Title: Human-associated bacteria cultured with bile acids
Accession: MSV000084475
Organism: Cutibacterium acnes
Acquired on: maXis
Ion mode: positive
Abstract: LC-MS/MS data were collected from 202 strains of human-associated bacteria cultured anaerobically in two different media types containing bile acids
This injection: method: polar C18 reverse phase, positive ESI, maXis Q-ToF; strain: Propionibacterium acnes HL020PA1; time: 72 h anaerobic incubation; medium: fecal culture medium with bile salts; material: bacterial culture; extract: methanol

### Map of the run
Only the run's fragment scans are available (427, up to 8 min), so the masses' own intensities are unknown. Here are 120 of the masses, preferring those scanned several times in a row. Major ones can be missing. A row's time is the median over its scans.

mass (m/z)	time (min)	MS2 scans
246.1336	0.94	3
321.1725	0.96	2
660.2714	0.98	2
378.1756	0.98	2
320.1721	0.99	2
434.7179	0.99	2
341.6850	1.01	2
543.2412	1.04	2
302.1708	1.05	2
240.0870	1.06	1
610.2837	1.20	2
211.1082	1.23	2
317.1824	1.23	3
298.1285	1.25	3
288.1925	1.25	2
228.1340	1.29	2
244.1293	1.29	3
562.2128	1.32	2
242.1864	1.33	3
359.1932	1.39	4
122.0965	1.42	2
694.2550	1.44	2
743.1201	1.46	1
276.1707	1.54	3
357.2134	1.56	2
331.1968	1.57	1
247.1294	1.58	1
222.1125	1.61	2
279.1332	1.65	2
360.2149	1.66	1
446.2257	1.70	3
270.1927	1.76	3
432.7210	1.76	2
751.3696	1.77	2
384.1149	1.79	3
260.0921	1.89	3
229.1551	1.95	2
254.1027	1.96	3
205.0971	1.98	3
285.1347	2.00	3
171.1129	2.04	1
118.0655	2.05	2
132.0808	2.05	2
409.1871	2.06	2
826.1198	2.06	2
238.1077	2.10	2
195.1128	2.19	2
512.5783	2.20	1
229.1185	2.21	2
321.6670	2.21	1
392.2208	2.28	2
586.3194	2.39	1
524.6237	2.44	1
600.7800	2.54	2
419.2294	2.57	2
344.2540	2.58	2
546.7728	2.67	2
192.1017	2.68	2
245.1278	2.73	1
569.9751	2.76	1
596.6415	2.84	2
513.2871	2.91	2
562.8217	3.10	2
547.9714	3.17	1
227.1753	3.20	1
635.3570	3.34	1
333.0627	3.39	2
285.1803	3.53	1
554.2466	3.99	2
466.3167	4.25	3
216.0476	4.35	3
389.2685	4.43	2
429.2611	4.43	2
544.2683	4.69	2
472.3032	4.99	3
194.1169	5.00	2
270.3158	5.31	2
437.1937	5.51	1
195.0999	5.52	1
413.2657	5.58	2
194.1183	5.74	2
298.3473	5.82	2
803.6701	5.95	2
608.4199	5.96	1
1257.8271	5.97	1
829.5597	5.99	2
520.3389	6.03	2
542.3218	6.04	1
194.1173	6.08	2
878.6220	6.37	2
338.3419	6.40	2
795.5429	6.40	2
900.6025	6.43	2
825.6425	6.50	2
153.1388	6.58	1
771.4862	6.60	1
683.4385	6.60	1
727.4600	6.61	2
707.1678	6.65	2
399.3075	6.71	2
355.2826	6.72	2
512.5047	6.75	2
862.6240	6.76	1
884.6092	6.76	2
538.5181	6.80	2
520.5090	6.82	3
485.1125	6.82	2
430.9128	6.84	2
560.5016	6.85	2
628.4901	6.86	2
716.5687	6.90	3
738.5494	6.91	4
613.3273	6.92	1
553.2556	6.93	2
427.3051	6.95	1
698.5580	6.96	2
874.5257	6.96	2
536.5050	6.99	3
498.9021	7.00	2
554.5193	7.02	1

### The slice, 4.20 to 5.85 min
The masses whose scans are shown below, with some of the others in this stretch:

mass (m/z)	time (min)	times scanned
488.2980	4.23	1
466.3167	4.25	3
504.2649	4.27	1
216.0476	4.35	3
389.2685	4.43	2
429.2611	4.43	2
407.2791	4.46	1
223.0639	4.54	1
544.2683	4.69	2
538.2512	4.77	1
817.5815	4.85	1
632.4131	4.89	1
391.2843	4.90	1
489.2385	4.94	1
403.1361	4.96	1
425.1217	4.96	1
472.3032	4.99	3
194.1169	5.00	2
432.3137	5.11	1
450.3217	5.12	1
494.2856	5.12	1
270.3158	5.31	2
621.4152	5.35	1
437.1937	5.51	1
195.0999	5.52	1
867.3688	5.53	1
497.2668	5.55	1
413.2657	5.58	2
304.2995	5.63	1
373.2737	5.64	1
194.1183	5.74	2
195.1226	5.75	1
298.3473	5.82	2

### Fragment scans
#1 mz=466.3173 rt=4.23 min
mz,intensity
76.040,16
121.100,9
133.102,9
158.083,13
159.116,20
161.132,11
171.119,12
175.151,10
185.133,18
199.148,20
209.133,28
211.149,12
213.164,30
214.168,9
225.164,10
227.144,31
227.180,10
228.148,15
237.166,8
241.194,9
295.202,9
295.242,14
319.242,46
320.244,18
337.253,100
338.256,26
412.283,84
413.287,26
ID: [M+H]+ of C26H43NO6. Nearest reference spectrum glycocholic acid, CC(CCC(O)=NCC(=O)O)C1CCC2C3C(O)CC4CC(O)CCC4(C)C3CC(O)C12C; the fit is partial, so an isomer is as likely. Belongs to Lipids and lipid-like molecules > Steroids and steroid derivatives.
Peak formulas, by exact mass: 412.283: C26H38NO3+ (3 H2O lost); 337.253: C24H33O+; 319.242: C24H31+; 241.194: C18H25+; 227.180: C17H23+; 227.144: C16H19O+; 225.164: C17H21+; 213.164: C16H21+; 211.149: C16H19+; 209.133: C16H17+; 199.148: C15H19+; 185.133: C14H17+; 161.132: C12H17+; 133.102: C10H13+; 121.100: C9H13+

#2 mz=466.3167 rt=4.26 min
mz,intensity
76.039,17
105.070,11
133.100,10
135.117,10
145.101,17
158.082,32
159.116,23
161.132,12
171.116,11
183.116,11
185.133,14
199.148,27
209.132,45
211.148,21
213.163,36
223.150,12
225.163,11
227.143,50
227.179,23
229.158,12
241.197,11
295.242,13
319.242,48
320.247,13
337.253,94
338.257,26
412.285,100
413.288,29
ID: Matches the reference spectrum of glycocholic acid. Formula C26H43NO6, ion [M+H]+, structure CC(CCC(O)=NCC(=O)O)C1CCC2C3C(O)CC4CC(O)CCC4(C)C3CC(O)C12C. (Lipids and lipid-like molecules / Steroids and steroid derivatives).
Peak formulas, by exact mass: 412.285: C26H38NO3+ (3 H2O lost); 337.253: C24H33O+; 319.242: C24H31+; 227.179: C17H23+; 227.143: C16H19O+; 213.163: C16H21+; 211.148: C16H19+; 209.132: C16H17+; 199.148: C15H19+; 185.133: C14H17+; 183.116: C14H15+; 171.116: C13H15+; 161.132: C12H17+; 159.116: C12H15+; 158.082: C7H12NO3+; 145.101: C11H13+; 135.117: C10H15+; 105.070: C8H9+

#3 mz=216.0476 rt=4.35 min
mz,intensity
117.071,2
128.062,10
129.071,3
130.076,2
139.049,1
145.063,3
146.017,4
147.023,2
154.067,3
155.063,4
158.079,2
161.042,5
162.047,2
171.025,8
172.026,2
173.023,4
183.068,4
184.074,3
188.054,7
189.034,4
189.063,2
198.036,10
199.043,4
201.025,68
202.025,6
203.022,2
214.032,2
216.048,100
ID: Ion C12H10NOS+, likely [M+H]+ of C12H9NOS; structure open. A better scan would help confirm this.
Peak formulas, by exact mass: 216.048: C12H10NOS+ precursor; 201.025: C11H7NOS+•; 161.042: C10H9S+ (C2HNO lost); 129.071: C10H9+ (C2HNOS lost); 128.062: C10H8+•

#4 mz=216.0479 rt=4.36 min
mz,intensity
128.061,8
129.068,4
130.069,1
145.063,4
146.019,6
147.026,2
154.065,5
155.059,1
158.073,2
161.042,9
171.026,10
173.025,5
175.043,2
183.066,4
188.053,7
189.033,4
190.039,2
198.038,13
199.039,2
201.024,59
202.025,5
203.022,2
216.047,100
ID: Ion C12H10NOS+, likely [M+H]+ of C12H9NOS; structure open.
Peak formulas, by exact mass: 216.047: C12H10NOS+ precursor; 201.024: C11H7NOS+•; 198.038: C12H8NS+ (H2O lost); 188.053: C11H10NS+ (CO lost); 171.026: C11H7S+ (CH3NO lost); 161.042: C10H9S+ (C2HNO lost); 154.065: C11H8N+ (CH2OS lost); 146.019: C9H6S+•

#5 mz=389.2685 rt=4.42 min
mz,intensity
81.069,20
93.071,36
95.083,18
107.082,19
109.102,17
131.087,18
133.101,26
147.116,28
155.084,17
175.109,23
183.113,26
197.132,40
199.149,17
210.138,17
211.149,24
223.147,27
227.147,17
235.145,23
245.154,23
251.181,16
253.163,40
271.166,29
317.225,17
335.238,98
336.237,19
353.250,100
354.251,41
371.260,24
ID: Ion C24H37O4+, likely [M+H]+ of C24H36O4; structure open.

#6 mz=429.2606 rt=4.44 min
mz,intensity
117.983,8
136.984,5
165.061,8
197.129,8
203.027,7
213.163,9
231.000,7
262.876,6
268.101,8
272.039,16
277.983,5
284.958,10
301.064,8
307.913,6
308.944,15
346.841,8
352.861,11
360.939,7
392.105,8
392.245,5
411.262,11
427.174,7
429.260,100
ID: Composition C24H38NaO5+; not identified further. A better scan would help confirm this.

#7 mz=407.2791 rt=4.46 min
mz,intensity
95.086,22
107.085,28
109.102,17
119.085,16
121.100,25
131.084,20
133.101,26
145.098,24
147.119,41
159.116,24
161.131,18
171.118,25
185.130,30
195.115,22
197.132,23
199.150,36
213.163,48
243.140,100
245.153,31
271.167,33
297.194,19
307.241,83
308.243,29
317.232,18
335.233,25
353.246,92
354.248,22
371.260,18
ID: Composition C24H39O5+; not identified further. A better scan would help confirm this.

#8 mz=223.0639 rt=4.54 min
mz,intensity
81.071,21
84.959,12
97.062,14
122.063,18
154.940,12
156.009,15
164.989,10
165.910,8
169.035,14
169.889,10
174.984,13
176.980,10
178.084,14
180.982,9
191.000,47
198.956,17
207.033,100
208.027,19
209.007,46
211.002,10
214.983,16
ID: Tentative composition C9H19S3+. A better scan would help confirm this. Some main peaks are unassigned, so the spectrum may be mixed.

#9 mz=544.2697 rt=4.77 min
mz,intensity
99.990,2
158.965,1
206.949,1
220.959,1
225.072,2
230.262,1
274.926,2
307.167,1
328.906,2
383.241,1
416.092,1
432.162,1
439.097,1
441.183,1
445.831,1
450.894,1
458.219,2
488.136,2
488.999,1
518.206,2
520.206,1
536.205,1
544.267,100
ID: Tentative composition C31H39NNaO6+. A better scan would help confirm this.

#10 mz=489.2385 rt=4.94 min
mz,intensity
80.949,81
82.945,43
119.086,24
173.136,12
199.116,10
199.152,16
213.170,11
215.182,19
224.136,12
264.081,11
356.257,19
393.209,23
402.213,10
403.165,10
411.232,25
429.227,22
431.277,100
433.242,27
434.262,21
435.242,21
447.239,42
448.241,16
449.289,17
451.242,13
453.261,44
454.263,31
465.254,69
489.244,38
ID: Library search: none. No formula scored well. Losses from the precursor: HCl to 453.261. Small ions: 119.086 C9H11+.

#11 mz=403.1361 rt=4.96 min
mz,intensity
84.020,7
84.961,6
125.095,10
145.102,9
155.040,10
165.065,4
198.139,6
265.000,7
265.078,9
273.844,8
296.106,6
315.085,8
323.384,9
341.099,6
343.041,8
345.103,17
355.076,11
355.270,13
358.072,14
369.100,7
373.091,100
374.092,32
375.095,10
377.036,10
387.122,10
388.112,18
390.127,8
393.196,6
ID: Tentative composition C19H24NaO8+.

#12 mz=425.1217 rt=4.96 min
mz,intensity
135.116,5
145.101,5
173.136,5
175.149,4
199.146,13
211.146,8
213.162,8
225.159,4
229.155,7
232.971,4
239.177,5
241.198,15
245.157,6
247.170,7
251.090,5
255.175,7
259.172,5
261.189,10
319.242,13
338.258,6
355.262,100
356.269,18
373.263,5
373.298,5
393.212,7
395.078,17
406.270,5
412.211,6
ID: Tentative composition C21H22NaO8+. A better scan would help confirm this. Some main peaks are unassigned, so the spectrum may be mixed.

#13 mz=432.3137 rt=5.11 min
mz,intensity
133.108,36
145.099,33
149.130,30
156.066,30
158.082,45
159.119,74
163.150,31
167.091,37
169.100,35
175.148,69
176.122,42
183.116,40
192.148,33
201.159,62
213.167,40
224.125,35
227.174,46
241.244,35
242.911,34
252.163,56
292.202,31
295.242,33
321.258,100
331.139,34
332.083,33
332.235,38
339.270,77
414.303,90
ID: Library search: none. No formula scored well. Losses from the precursor: H2O to 414.303. Small ions: 158.082 C7H12NO3+, 156.066 C7H10NO3+.

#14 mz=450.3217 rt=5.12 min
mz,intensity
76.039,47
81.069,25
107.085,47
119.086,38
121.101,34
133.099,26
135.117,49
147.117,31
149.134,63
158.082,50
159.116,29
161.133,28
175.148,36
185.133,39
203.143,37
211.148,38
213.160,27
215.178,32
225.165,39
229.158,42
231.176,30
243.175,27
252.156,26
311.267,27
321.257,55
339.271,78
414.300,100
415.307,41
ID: Ion C26H44NO5+, likely [M+H]+ of C26H43NO5; structure open. Likely class: Steroids and steroid derivatives. A better scan would help confirm this.
Ranked candidates for C26H43NO5 [M+H]+: 24% glycodeoxycholic acid, CC(CCC(=O)NCC(=O)O)C1CCC2C3CCC4CC(O)CCC4(C)C3CC(O)C12C; 3% CC(CCC(=O)NCC(=O)O)C1CCC2C3C(O)CC4C(O)CCCC4(C)C3CCC12C; 73% something else
Peak formulas, by exact mass: 414.300: C26H40NO3+ (2 H2O lost); 321.257: C24H33+; 243.175: C17H23O+; 229.158: C16H21O+; 211.148: C16H19+; 203.143: C14H19O+; 185.133: C14H17+; 175.148: C13H19+; 161.133: C12H17+; 158.082: C7H12NO3+; 147.117: C11H15+; 135.117: C10H15+; 121.101: C9H13+; 119.086: C9H11+; 107.085: C8H11+; 81.069: C6H9+; 76.039: C2H6NO2+

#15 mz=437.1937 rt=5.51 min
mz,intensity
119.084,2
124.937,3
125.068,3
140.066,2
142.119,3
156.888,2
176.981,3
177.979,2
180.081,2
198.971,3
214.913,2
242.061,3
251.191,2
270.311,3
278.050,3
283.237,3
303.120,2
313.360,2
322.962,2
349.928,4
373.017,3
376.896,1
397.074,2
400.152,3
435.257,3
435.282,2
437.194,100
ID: Tentative composition C24H30NaO6+. A better scan would help confirm this.

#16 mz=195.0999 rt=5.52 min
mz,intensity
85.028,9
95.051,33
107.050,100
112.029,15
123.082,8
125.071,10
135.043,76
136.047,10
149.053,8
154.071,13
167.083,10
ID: Tentative composition C9H16NaO3+. A better scan would help confirm this.

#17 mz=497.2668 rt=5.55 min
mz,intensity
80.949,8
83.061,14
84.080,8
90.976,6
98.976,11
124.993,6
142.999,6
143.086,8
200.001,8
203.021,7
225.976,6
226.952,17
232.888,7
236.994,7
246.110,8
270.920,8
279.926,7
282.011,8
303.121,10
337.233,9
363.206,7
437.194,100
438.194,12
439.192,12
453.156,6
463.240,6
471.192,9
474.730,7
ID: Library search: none. No formula scored well. Losses from the precursor: C3H9N to 438.194. Small ions: 143.086 C11H11+, 83.061 C4H7N2+.

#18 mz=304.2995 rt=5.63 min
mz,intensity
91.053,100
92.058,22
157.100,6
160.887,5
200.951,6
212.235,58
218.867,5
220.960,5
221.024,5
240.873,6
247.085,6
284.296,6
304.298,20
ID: [M]+ of C21H38N; probably Benzododecinium, CCCCCCCCCCCC[N+](C)(C)Cc1ccccc1 or a near isomer. Likely class: Benzene and substituted derivatives. A better scan would help confirm this.
Peak formulas, by exact mass: 304.298: C21H38N+ precursor; 91.053: C7H7+

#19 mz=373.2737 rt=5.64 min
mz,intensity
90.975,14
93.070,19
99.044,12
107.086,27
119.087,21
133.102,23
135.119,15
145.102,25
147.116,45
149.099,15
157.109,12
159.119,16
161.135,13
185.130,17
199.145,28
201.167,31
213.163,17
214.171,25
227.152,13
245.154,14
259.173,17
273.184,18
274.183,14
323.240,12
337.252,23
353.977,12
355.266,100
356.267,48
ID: Composition C24H37O3+; not identified further.

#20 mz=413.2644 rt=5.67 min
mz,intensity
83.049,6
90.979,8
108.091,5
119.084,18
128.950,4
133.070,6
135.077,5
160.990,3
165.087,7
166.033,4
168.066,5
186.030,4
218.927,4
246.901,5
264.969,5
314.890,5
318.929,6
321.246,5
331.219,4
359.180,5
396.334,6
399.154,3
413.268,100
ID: Tentative composition C24H38NaO4+. A better scan would help confirm this.

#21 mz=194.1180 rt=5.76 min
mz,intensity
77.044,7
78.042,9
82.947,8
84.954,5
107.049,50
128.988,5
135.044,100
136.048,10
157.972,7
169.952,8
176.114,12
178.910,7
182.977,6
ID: Composition C11H16NO2+; not identified further. A better scan would help confirm this.
Ranked candidates: 13% (4-carboxyphenyl)methyl-trimethylazanium, C[N+](C)(C)Cc1ccc(C(=O)O)cc1 as [M]+; 3% 2-phenyl-2-(trimethylazaniumyl)acetate, C[N+](C)(C)C(C(=O)[O-])c1ccccc1 as [M+H]+; 3% C[N+](C)(C)CC(=O)c1ccc(O)cc1 as [M]+ (in silico); 81% something else
Peak formulas, by exact mass: 135.044: C8H7O2+ (C3H9N lost); 107.049: C7H7O+ (C4H9NO lost)

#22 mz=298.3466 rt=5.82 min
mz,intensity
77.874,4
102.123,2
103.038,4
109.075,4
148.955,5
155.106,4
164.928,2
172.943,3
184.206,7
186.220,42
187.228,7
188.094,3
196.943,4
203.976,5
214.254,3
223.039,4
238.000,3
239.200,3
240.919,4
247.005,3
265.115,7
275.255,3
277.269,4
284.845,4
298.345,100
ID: Tentative composition C20H44N+.

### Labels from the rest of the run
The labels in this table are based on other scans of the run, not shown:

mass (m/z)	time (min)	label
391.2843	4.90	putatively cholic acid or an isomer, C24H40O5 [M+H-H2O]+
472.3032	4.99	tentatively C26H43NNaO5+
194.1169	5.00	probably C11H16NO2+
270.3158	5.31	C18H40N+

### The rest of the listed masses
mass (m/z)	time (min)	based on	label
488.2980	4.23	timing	probably [M+Na]+ of the molecule that gives 466.3167 (putatively glycocholic acid)
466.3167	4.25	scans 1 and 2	putatively glycocholic acid, C26H43NO6 [M+H]+
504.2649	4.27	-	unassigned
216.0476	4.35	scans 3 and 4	probably C12H9NOS [M+H]+
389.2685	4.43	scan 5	probably C24H36O4 [M+H]+
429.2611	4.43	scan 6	probably C24H38NaO5+
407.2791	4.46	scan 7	probably C24H39O5+
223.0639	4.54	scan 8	tentatively C9H19S3+ (the spectrum may be mixed)
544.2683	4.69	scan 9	tentatively C31H39NNaO6+
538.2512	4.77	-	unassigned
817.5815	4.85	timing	probably [2M+H]+ of the molecule that gives 391.2843 (putatively cholic acid or an isomer)
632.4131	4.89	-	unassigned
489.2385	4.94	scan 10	unassigned
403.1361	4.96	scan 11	tentatively C19H24NaO8+
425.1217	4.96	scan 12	tentatively C21H22NaO8+ (the spectrum may be mixed)
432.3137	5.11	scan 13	unassigned
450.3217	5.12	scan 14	probably C26H43NO5 [M+H]+
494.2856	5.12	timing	probably [M+2Na-H]+ of the molecule that gives 450.3217 (C26H43NO5)
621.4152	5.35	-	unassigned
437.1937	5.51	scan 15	tentatively C24H30NaO6+
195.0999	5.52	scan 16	tentatively C9H16NaO3+
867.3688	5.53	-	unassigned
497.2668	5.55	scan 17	unassigned
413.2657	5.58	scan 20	tentatively C24H38NaO4+
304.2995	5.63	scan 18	likely Benzododecinium or an isomer, C21H38N [M]+, usually a lab contaminant
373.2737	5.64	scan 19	probably C24H37O3+
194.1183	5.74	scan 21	probably C11H16NO2+
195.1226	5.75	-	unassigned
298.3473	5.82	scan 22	tentatively C20H44N+

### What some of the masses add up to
- At 4.25 min, 2 masses probably come from one molecule, putatively glycocholic acid (C26H43NO6): 466.3167 [M+H]+ and 488.2980 [M+Na]+.
- At 4.90 min, 2 masses probably come from one molecule, putatively cholic acid or an isomer (C24H40O5): 391.2843 [M+H-H2O]+ and 817.5815 [2M+H]+.
- At 5.12 min, 2 masses probably come from one molecule, C26H43NO5: 450.3217 [M+H]+ and 494.2856 [M+2Na-H]+.